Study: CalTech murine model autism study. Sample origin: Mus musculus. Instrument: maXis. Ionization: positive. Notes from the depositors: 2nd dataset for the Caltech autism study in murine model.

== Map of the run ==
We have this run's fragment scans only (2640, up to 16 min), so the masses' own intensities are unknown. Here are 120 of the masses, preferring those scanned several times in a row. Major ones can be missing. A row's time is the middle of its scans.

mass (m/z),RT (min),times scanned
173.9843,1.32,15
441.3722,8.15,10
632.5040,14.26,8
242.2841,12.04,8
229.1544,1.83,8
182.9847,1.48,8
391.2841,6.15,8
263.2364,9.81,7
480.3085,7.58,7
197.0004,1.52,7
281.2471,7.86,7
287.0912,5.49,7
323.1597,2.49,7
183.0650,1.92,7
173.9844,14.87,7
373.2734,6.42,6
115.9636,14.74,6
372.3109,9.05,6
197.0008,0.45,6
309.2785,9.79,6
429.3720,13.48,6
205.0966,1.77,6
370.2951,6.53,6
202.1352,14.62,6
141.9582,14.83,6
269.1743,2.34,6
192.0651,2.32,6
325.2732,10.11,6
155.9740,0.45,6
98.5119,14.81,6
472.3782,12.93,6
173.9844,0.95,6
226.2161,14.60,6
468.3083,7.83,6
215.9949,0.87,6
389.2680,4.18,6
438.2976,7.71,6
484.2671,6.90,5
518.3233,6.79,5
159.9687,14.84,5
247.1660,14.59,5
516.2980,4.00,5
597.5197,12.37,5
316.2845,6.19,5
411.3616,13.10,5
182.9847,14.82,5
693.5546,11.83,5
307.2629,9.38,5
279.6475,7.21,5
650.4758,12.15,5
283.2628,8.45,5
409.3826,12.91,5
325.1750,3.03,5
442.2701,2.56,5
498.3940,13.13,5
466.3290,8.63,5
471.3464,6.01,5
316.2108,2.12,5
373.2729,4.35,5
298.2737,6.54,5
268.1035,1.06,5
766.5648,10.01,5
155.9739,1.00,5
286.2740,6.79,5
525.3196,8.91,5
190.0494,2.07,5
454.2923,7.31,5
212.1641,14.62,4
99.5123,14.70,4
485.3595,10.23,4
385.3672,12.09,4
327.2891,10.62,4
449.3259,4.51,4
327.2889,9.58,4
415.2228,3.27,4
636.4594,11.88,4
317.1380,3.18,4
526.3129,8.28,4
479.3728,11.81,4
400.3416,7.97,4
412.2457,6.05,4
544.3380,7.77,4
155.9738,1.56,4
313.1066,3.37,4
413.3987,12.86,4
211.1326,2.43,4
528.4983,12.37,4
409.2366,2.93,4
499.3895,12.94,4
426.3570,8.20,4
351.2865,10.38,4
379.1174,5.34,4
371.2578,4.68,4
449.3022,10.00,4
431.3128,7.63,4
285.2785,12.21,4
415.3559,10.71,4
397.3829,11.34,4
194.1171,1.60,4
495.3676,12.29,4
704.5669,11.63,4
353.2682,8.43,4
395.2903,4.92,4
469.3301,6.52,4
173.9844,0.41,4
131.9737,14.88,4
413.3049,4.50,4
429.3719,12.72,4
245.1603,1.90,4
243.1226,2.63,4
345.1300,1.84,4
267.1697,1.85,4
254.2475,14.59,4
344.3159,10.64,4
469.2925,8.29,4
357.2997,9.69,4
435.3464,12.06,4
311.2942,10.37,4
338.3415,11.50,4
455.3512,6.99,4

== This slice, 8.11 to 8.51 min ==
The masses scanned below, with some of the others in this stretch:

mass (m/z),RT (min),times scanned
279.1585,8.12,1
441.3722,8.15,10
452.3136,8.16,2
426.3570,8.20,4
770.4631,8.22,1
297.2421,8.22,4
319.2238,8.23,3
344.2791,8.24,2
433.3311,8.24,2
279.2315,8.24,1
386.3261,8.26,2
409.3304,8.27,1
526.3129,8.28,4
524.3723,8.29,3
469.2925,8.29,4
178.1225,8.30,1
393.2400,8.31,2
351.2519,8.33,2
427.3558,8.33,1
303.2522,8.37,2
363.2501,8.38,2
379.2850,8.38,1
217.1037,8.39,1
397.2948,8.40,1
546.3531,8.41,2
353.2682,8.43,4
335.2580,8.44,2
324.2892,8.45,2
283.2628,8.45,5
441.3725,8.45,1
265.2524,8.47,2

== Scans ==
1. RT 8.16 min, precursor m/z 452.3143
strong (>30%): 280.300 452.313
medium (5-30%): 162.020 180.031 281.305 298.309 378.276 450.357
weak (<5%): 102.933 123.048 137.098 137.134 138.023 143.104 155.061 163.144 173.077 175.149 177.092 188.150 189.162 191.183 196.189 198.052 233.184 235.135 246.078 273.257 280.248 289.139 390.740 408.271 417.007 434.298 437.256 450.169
Tentative composition C22H47NO6P+. This scan alone may not settle the call.

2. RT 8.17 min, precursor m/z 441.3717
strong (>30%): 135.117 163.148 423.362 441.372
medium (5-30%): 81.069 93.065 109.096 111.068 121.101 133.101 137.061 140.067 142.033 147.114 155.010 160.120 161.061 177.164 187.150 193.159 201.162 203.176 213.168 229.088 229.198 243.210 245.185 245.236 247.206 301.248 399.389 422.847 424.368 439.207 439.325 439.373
Composition C30H49O2+; not identified further. Much of the strong signal is not assigned to this ion.

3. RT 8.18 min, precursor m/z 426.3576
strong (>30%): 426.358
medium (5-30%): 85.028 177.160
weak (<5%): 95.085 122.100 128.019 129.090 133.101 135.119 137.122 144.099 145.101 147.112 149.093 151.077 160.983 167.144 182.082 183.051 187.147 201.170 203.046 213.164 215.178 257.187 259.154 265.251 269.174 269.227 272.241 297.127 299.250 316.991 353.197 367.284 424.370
Tentative composition C25H48NO4+.

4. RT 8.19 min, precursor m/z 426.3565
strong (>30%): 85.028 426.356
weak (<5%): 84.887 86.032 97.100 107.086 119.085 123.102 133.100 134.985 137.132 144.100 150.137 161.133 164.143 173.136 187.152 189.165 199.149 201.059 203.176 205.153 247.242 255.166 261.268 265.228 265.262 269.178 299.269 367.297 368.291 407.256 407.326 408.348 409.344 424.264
Composition C25H48NO4+; not identified further. Estimated probability 0.97. Class: Fatty Acyls.
Fragment ions: 85.028 C4H5O2+ | 119.085 C9H11+ | 133.100 C10H13+ | 137.132 C10H17+ | 161.133 C12H17+ | 426.356 C25H48NO4+ (precursor)

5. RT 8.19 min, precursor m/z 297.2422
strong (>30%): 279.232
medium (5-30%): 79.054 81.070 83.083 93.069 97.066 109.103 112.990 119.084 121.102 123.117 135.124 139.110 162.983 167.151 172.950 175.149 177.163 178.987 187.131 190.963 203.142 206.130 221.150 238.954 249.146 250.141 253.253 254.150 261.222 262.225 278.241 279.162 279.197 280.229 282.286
Composition C18H33O3+; not identified further.

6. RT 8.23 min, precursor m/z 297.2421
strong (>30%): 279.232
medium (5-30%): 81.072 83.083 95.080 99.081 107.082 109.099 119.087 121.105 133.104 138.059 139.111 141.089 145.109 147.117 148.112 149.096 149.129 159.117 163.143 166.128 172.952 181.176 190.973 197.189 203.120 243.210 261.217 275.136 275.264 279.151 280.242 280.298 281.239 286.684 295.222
Composition C18H33O3+; not identified further.

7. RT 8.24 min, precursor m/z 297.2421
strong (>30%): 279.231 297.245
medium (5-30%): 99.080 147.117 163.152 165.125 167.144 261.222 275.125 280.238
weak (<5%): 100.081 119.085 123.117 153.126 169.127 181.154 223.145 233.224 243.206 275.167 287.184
Composition C18H33O3+; not identified further. This scan alone may not settle the call. Estimated probability 0.98.
Fragment ions: 99.080 C6H11O+ | 147.117 C11H15+ | 153.126 C10H17O+ | 279.231 C18H31O2+ (H2O lost)

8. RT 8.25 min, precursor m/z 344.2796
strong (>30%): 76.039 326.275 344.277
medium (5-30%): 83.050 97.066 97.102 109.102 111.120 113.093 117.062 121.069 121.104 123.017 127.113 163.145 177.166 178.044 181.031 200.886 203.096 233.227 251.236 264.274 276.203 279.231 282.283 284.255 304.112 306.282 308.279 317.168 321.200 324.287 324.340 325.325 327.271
Composition C19H38NO4+; not identified further.

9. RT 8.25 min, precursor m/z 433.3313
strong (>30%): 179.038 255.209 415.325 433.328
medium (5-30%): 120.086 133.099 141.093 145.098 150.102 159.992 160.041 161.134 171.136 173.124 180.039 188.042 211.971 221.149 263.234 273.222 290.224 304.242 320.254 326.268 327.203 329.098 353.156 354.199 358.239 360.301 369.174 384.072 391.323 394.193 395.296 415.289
Tentative composition C27H45O4+.

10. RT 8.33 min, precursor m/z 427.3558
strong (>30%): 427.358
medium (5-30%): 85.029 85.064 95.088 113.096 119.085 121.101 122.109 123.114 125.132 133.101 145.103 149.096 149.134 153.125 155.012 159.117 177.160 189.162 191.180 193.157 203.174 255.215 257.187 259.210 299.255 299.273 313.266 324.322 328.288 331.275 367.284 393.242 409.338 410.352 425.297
Composition C29H47O2+; not identified further.

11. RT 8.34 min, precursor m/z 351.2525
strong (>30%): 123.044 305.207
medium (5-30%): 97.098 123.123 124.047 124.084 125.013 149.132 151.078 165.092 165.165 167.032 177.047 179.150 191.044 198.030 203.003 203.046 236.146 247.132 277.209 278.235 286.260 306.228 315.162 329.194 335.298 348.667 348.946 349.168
C21H35O4+; most likely C21H34O4 as [M+H]+. No structure assigned. Much of the strong signal is not assigned to this ion.

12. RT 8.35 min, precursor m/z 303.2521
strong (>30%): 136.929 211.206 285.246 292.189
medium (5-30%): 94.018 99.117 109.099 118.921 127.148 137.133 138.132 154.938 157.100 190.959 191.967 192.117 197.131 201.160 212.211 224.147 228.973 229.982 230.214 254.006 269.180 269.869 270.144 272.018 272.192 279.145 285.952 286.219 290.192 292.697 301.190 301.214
Tentative composition C17H35O4+. Much of the strong signal is not assigned to this ion.

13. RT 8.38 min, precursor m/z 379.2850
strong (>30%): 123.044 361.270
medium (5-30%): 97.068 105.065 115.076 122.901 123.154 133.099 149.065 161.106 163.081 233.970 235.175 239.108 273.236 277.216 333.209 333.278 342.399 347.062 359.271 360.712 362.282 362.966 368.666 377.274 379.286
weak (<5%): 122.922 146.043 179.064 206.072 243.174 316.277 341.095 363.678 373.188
Tentative composition C23H39O4+. This scan alone may not settle the call.

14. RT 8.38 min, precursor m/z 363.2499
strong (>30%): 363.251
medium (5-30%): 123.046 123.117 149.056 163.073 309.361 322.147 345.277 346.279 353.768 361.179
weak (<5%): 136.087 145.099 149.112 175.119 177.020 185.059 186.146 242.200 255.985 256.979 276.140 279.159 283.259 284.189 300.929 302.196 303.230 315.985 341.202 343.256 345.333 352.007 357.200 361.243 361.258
Tentative composition C20H36NaO4+.

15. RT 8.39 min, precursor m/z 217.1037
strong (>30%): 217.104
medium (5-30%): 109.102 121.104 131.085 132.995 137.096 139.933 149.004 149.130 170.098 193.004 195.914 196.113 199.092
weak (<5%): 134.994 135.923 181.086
Neutral losses: H2O to 199.092. Small ions: 131.085 C10H11+. No confident formula. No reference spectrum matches.

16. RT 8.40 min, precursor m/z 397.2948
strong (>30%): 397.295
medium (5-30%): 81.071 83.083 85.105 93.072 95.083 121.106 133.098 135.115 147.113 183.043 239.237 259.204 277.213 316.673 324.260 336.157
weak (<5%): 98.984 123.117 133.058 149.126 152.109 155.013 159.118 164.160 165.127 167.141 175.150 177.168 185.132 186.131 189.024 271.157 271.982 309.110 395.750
Small ions: 165.127 C11H17O+, 147.113 C6H15N2O2+. No confident formula. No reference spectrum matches.

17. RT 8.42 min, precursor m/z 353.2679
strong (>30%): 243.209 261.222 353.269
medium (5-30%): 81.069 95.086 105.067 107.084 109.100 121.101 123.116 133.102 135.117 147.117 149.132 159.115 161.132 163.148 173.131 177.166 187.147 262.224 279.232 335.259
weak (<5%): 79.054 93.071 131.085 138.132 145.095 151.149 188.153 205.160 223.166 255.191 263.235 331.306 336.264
Composition C21H37O4+; not identified further. Estimated probability 1.00.
Fragment ions: 79.054 C6H7+ | 81.069 C6H9+ | 95.086 C7H11+ | 107.084 C8H11+ | 109.100 C8H13+ | 121.101 C9H13+ | 123.116 C9H15+ | 135.117 C10H15+ | 147.117 C11H15+ | 149.132 C11H17+ | 161.132 C12H17+ | 163.148 C12H19+ | 173.131 C13H17+ | 187.147 C14H19+ | 243.209 C18H27+ | 279.232 C18H31O2+ (C3H6O2 lost) | 353.269 C21H37O4+ (precursor)

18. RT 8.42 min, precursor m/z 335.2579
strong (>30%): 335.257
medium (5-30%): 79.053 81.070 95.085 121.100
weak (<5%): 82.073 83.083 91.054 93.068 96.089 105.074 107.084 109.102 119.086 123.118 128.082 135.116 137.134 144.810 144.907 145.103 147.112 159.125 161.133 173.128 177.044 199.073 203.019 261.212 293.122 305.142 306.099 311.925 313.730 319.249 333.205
Composition C21H35O3+; not identified further. This scan alone may not settle the call. Estimated probability 0.97.
Structure candidates for C21H34O3 [M+H]+, most likely first: C=C1CCC2C(CCC3C(C)(C(=O)OC)CCCC23C)C1CCO 0.14 | oxiran-2-ylmethyl (9Z,12Z,15Z)-octadeca-9,12,15-trienoate, CCC=CCC=CCC=CCCCCCCCC(=O)OCC1CO1 0.04 | none of these 0.82
Fragment ions: 81.070 C6H9+ | 91.054 C7H7+ | 95.085 C7H11+ | 107.084 C8H11+ | 109.102 C8H13+ | 119.086 C9H11+ | 121.100 C9H13+ | 135.116 C10H15+ | 335.257 C21H35O3+ (precursor)

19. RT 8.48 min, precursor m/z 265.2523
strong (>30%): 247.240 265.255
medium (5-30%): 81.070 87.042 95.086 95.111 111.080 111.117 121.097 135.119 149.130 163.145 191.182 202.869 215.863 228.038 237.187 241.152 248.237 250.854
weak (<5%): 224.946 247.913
Neutral losses: H2O to 247.240. Small ions: 95.086 C7H11+. No confident formula. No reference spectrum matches.

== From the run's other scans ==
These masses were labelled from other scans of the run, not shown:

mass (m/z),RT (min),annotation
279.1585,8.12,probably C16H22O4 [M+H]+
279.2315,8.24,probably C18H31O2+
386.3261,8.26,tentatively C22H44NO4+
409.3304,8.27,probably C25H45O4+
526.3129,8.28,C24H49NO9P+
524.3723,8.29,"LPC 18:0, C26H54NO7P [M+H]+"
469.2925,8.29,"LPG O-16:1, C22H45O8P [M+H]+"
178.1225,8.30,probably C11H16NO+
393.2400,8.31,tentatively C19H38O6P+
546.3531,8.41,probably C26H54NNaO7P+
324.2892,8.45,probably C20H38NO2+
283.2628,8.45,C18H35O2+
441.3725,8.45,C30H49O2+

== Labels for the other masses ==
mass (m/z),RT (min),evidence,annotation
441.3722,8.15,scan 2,probably C30H49O2+ (the spectrum may be mixed)
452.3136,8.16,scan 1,tentatively C22H47NO6P+
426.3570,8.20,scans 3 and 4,tentatively C25H48NO4+
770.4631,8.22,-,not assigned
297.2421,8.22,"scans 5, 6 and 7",probably C18H33O3+
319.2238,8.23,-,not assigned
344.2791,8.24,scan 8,probably C19H38NO4+
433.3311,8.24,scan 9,tentatively C27H45O4+
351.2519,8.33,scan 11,probably C21H34O4 [M+H]+ (the spectrum may be mixed)
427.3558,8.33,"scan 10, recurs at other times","probably C29H47O2+ (perhaps background, or a peak's tail)"
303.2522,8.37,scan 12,tentatively C17H35O4+ (the spectrum may be mixed)
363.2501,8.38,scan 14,tentatively C20H36NaO4+
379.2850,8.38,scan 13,tentatively C23H39O4+
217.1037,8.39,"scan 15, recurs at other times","not assigned (perhaps background, or a peak's tail)"
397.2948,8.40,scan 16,not assigned
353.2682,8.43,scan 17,C21H37O4+
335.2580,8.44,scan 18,probably C21H35O3+
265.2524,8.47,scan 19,not assigned